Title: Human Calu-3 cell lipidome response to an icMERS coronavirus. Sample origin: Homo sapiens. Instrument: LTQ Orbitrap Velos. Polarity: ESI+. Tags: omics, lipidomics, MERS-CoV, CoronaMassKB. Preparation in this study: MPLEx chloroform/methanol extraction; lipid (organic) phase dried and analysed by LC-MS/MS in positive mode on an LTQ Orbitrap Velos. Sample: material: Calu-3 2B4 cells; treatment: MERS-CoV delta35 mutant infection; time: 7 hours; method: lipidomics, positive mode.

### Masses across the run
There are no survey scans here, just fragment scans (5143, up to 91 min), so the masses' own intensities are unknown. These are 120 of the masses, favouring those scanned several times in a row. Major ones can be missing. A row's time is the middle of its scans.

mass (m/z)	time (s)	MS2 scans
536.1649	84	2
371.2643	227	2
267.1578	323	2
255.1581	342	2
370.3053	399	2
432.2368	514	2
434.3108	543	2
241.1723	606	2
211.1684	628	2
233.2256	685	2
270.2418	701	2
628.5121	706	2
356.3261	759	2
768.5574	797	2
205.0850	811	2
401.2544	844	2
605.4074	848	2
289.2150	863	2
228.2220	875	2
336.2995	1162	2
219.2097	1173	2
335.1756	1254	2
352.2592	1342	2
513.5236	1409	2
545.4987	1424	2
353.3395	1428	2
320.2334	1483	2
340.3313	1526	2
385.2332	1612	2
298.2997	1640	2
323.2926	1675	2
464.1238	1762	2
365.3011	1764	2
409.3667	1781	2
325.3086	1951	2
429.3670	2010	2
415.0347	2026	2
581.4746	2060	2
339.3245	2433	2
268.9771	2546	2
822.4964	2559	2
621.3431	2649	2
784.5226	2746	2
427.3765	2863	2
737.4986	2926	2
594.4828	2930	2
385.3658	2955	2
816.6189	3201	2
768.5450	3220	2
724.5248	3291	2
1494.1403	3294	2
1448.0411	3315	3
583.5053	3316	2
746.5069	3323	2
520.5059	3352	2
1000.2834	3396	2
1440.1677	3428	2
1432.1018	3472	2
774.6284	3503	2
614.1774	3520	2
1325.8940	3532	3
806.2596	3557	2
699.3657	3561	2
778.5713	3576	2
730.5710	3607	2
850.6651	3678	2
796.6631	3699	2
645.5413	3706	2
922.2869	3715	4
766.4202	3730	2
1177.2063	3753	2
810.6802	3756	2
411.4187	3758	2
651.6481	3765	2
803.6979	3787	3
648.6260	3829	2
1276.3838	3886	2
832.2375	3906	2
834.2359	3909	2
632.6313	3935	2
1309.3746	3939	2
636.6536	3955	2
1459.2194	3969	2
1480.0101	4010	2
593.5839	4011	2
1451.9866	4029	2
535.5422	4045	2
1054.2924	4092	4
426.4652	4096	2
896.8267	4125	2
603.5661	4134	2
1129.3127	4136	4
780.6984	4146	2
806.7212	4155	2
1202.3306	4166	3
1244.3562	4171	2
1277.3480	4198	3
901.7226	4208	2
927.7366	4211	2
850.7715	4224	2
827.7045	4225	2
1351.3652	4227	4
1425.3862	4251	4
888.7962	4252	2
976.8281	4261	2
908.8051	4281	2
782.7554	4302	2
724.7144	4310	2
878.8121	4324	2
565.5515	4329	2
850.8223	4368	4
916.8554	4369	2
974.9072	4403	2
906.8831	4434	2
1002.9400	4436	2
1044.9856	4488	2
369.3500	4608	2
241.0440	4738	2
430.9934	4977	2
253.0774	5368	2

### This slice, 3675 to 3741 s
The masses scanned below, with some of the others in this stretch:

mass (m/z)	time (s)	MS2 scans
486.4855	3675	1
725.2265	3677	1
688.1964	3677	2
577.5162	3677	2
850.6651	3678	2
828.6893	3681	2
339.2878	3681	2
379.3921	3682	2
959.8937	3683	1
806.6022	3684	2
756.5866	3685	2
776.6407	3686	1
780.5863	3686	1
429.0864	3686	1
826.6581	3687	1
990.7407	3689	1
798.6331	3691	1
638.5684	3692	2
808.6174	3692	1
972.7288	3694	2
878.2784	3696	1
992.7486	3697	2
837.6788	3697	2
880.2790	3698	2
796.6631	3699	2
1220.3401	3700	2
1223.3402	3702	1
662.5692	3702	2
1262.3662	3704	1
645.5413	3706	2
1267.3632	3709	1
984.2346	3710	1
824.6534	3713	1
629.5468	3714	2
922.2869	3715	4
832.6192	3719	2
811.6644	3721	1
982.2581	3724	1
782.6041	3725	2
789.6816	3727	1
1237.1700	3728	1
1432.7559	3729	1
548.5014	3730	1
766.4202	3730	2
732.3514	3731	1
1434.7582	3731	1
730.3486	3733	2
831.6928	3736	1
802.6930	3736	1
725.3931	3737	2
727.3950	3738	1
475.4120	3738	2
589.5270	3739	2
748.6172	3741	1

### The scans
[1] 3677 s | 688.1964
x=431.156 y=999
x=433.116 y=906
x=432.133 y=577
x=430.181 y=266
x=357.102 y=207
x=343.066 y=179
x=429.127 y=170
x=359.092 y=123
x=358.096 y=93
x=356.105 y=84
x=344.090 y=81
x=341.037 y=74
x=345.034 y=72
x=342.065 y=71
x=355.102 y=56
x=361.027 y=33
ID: Formula candidates: C34H35NNaO13+ 0.17.

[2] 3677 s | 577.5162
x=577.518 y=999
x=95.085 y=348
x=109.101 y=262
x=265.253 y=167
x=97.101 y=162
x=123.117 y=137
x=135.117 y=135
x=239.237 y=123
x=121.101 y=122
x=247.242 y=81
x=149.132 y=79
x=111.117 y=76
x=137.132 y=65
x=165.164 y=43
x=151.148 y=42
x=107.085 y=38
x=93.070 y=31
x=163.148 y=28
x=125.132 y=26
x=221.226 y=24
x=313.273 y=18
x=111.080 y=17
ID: The ion is C37H69O4+. Class: Glycerolipids.
Assigned peaks:
93.070 = C7H9+
95.085 = C7H11+
97.101 = C7H13+
107.085 = C8H11+
109.101 = C8H13+
111.080 = C7H11O+
111.117 = C8H15+
121.101 = C9H13+
123.117 = C9H15+
125.132 = C9H17+
135.117 = C10H15+
137.132 = C10H17+
149.132 = C11H17+
151.148 = C11H19+
163.148 = C12H19+
165.164 = C12H21+
221.226 = C16H29+
239.237 = C16H31O+
247.242 = C18H31+
265.253 = C18H33O+
313.273 = C19H37O3+
577.518 = C37H69O4+ (precursor)

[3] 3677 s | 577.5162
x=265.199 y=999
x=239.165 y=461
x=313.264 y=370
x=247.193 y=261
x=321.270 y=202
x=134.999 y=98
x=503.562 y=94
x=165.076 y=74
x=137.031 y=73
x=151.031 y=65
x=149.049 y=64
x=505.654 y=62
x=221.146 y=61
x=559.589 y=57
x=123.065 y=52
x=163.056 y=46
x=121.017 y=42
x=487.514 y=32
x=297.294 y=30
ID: Best ion formula, uncertain: C37H69O4+. This scan alone may not settle the call.

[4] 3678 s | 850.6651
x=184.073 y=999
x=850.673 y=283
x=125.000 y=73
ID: Lipid: PC O-42:5 (C50H92NO7P, [M+H]+).
Assigned peaks:
125.000 = C2H6O4P+
184.073 = C5H15NO4P+
850.673 = C50H93NO7P+ (precursor)

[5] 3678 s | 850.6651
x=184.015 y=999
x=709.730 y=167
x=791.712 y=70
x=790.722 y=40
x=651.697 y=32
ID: A weak lead: PC 42:3, C50H94NO8P, [M+H-H2O]+. This scan alone may not settle the call.
Assigned peaks:
184.015 = C7H7NO3P+

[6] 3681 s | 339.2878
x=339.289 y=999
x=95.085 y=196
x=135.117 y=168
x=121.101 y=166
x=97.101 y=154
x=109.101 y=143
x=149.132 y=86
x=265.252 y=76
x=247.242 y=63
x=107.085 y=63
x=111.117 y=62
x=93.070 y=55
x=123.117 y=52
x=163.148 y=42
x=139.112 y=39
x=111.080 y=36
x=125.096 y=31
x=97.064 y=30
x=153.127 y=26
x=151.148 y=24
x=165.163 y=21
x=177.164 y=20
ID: Likely formula C21H40O4 ([M+H-H2O]+, ion C21H39O3+).
Assigned peaks:
93.070 = C7H9+
95.085 = C7H11+
97.064 = C6H9O+
97.101 = C7H13+
107.085 = C8H11+
109.101 = C8H13+
111.080 = C7H11O+
111.117 = C8H15+
121.101 = C9H13+
123.117 = C9H15+
125.096 = C8H13O+
135.117 = C10H15+
139.112 = C9H15O+
149.132 = C11H17+
151.148 = C11H19+
153.127 = C10H17O+
163.148 = C12H19+
165.163 = C12H21+
177.164 = C13H21+
247.242 = C18H31+ (C3H8O3 lost)
265.252 = C18H33O+ (C3H6O2 lost)
339.289 = C21H39O3+ (precursor)

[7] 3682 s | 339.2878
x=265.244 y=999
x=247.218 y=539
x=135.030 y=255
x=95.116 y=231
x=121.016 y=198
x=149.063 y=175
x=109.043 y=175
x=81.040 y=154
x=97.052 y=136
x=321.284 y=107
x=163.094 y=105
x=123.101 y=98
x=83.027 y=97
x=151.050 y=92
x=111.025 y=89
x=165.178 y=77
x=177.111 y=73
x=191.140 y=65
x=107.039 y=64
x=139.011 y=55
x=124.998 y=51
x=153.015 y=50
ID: Best ion formula, uncertain: C21H39O3+. This scan alone may not settle the call. Some main peaks are unassigned, so the spectrum may be mixed.

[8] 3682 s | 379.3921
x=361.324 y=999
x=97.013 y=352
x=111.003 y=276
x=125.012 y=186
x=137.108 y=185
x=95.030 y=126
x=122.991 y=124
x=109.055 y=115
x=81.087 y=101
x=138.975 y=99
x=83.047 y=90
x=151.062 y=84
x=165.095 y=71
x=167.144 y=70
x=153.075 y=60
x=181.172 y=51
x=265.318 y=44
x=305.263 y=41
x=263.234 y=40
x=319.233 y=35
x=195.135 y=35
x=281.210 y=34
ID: The ion is C26H51O+. This scan alone may not settle the call. Some main peaks are unassigned, so the spectrum may be mixed.

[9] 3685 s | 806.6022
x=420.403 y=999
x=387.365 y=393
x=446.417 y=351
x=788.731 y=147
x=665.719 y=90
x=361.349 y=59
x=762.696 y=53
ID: The ion is C47H85NO7P+. This scan alone may not settle the call. Some main peaks are unassigned, so the spectrum may be mixed.

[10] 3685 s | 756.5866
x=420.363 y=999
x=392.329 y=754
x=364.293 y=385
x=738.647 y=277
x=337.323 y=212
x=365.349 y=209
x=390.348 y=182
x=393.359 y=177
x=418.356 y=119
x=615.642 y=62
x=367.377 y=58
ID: Best ion formula, uncertain: C43H83NO7P+. This scan alone may not settle the call.

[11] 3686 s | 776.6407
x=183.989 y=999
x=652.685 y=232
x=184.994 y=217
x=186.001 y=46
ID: Best ion formula, uncertain: C44H89NO7P+. The selected precursor is its M+2 isotope peak.

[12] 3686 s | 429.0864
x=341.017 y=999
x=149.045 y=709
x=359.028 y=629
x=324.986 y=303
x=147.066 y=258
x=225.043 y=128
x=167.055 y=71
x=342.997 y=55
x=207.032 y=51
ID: Reads as siloxane background ion.

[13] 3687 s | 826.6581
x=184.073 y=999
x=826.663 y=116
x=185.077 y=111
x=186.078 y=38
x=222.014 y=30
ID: A weak lead: PC O-40:4, C48H90NO7P, [M+H]+. The selected precursor is its M+2 isotope peak.

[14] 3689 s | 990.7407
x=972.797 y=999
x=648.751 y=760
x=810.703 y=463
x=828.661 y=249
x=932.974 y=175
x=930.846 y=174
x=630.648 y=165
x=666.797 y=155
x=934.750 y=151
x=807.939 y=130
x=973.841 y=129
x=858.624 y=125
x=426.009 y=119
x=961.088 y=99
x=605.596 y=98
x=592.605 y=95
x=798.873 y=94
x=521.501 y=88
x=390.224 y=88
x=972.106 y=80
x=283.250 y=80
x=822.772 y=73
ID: Best ion formula, uncertain: C54H104NO14+. Another ion of the same compound would help confirm this.

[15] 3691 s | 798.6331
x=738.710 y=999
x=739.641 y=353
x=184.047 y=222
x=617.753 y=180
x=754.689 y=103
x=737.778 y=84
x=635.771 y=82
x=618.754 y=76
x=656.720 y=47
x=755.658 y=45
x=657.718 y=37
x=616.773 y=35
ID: Best ion formula, uncertain: C46H89NO7P+. This scan alone may not settle the call. Some main peaks are unassigned, so the spectrum may be mixed.

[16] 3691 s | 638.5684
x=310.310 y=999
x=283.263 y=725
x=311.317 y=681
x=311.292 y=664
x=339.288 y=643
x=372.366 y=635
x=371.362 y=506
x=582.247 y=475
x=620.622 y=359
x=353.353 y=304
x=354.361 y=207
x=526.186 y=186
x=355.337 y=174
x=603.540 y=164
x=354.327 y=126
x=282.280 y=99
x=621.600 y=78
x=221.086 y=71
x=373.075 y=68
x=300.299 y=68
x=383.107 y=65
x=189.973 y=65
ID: The ion is C39H76NO5+.

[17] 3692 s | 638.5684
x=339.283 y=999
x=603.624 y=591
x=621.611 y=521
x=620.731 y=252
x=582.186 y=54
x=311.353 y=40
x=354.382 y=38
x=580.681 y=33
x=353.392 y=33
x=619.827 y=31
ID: Best ion formula, uncertain: C39H76NO5+. Some main peaks are unassigned, so the spectrum may be mixed.

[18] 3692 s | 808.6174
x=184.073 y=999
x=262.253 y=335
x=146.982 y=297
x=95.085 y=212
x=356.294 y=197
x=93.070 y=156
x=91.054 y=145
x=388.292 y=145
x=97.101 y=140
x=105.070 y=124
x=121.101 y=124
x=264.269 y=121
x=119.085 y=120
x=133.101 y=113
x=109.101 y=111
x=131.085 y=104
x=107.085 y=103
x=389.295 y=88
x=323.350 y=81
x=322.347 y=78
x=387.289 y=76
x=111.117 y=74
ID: Best ion formula, uncertain: C47H87NO7P+.
Assigned peaks:
91.054 = C7H7+
93.070 = C7H9+
95.085 = C7H11+
97.101 = C7H13+
105.070 = C8H9+
107.085 = C8H11+
109.101 = C8H13+
111.117 = C8H15+
119.085 = C9H11+
121.101 = C9H13+
131.085 = C10H11+
133.101 = C10H13+
184.073 = C5H15NO4P+
262.253 = C18H32N+
264.269 = C18H34N+
322.347 = C22H44N+
356.294 = C24H38NO+
387.289 = C25H39O3+

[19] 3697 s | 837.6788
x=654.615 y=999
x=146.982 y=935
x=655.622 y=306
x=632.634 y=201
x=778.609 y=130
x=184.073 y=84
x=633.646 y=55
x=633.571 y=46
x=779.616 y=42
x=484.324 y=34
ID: The ion is C47H95N2NaO6P+.
Assigned peaks:
146.982 = C2H5NaO4P+
778.609 = C44H86NNaO6P+ (C3H9N lost)

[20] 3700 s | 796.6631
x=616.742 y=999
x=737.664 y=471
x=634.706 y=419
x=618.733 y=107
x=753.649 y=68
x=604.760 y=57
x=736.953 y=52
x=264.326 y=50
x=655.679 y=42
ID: The ion is C47H90NO8+. This scan alone may not settle the call. Some main peaks are unassigned, so the spectrum may be mixed.

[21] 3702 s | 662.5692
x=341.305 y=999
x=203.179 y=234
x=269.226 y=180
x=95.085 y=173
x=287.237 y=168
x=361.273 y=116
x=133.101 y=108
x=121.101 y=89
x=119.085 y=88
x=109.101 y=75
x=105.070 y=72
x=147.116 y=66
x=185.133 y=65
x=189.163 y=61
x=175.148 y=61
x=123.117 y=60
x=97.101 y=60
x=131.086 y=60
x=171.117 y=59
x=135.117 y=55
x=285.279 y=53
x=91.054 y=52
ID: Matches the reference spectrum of DG 18:0_20:4: C41H72O5, ion [M+NH4]+. (diacylglycerol).
Assigned peaks:
91.054 = C7H7+
95.085 = C7H11+
97.101 = C7H13+
105.070 = C8H9+
109.101 = C8H13+
119.085 = C9H11+
121.101 = C9H13+
123.117 = C9H15+
131.086 = C10H11+
133.101 = C10H13+
135.117 = C10H15+
147.116 = C11H15+
171.117 = C13H15+
175.148 = C13H19+
185.133 = C14H17+
189.163 = C14H21+
203.179 = C15H23+
269.226 = C20H29+
285.279 = C18H37O2+
287.237 = C20H31O+
341.305 = C21H41O3+
361.273 = C23H37O3+

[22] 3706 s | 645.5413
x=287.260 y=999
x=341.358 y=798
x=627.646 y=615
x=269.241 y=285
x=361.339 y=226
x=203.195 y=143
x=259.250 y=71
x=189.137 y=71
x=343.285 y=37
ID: Elutes with scan 21, and together they fit one molecule, C41H72O5, as [M+NH4]+ there and [M+H]+ here. So this ion is probably C41H73O5+.

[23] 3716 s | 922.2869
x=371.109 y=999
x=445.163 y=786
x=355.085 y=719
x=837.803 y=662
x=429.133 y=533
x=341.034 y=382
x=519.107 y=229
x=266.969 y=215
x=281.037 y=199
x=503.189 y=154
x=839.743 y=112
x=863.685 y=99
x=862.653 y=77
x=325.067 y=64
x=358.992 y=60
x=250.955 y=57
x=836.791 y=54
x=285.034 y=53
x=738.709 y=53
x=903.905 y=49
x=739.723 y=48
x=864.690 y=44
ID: Reads as siloxane background ion. This scan alone may not settle the call.

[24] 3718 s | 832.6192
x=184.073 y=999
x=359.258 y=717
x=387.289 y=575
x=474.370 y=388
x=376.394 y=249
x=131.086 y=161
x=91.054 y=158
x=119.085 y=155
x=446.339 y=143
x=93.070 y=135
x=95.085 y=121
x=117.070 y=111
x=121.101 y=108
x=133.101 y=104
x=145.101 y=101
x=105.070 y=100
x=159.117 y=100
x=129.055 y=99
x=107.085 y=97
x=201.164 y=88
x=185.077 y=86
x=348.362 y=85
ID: Best ion formula, uncertain: C49H87NO7P+.
Assigned peaks:
91.054 = C7H7+
93.070 = C7H9+
95.085 = C7H11+
105.070 = C8H9+
107.085 = C8H11+
117.070 = C9H9+
119.085 = C9H11+
121.101 = C9H13+
129.055 = C6H9O3+
131.086 = C10H11+
133.101 = C10H13+
145.101 = C11H13+
159.117 = C12H15+
184.073 = C5H15NO4P+
201.164 = C15H21+
348.362 = C24H46N+
359.258 = C23H35O3+
376.394 = C26H50N+
387.289 = C25H39O3+
446.339 = C24H49NO4P+
474.370 = C26H53NO4P+

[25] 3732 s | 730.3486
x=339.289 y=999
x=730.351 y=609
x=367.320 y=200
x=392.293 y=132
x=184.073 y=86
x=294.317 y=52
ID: Formula candidates: C49H48NO5+ 0.09.

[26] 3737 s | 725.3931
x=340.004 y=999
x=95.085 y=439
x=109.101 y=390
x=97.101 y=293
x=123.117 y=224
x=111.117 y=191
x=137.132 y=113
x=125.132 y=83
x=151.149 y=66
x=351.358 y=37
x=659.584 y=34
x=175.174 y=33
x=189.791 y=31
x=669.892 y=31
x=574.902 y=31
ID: By mass alone: 151.149 C11H19+, 137.132 C10H17+, 125.132 C9H17+, 123.117 C9H15+, 111.117 C8H15+, 109.101 C8H13+, 97.101 C7H13+, 95.085 C7H11+.

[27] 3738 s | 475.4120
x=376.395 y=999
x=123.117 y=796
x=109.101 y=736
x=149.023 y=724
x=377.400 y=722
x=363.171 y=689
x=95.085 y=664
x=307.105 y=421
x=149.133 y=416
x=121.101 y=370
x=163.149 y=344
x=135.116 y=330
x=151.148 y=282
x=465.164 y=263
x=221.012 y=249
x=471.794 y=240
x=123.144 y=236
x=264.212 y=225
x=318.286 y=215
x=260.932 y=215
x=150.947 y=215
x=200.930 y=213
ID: Best ion formula, uncertain: C31H55O3+. This scan alone may not settle the call.

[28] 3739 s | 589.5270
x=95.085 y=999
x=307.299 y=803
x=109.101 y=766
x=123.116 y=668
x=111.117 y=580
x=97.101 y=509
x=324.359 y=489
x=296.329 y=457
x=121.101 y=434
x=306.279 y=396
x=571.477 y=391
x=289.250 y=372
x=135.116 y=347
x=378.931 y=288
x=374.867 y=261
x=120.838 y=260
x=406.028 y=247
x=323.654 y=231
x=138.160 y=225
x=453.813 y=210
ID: Best ion formula, uncertain: C37H69N2O3+. Another ion of the same compound would help confirm this.
Assigned peaks:
95.085 = C7H11+
97.101 = C7H13+
109.101 = C8H13+
111.117 = C8H15+
121.101 = C9H13+
123.116 = C9H15+
135.116 = C10H15+
289.250 = C15H33N2O3+
306.279 = C20H36NO+
307.299 = C21H39O+

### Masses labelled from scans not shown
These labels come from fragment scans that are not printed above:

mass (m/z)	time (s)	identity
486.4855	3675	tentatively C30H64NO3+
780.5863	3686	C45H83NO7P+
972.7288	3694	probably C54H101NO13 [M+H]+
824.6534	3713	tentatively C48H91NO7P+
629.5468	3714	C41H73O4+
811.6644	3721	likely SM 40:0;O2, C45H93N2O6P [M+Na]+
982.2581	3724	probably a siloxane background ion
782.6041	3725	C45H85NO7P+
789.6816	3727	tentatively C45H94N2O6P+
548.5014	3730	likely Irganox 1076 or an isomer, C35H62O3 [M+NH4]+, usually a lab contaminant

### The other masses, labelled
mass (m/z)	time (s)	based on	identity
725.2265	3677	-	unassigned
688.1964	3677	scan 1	unassigned
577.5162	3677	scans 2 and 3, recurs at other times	C37H69O4+ (perhaps background, or a peak's tail)
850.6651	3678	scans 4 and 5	PC O-42:5, C50H92NO7P [M+H]+
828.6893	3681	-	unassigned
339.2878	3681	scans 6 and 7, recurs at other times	probably C21H40O4 [M+H-H2O]+ (perhaps background, or a peak's tail)
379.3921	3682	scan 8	probably C26H51O+ (the spectrum may be mixed)
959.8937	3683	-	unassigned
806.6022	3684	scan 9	probably C47H85NO7P+ (the spectrum may be mixed)
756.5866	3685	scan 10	tentatively C43H83NO7P+
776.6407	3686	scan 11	perhaps an isotope peak of C44H89NO7P+
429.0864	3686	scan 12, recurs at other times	probably a siloxane background ion (perhaps background, or a peak's tail)
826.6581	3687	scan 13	perhaps an isotope peak of C48H91NO7P+
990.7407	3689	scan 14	tentatively C54H104NO14+
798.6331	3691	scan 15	tentatively C46H89NO7P+ (the spectrum may be mixed)
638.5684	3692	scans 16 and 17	probably C39H76NO5+
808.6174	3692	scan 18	tentatively C47H87NO7P+
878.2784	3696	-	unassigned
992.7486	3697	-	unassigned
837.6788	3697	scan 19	C47H95N2NaO6P+
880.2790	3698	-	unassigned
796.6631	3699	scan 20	probably C47H90NO8+ (the spectrum may be mixed)
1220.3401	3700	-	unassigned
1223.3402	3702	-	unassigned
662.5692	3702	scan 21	putatively DG 18:0_20:4, C41H72O5 [M+NH4]+
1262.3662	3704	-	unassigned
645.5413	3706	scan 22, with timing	probably [M+H]+ of the molecule that gives 662.5692 (putatively DG 18:0_20:4)
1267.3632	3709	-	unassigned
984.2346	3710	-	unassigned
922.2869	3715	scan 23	probably a siloxane background ion
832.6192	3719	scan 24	tentatively C49H87NO7P+
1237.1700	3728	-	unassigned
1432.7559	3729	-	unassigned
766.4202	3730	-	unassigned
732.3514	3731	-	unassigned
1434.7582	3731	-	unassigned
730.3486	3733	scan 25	unassigned
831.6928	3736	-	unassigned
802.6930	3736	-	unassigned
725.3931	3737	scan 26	unassigned
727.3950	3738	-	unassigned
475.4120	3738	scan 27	tentatively C31H55O3+
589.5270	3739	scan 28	tentatively C37H69N2O3+
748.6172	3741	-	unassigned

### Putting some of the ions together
- At 3702 s, 2 masses probably come from one molecule, putatively DG 18:0_20:4 (C41H72O5): 662.5692 [M+NH4]+ and 645.5413 [M+H]+.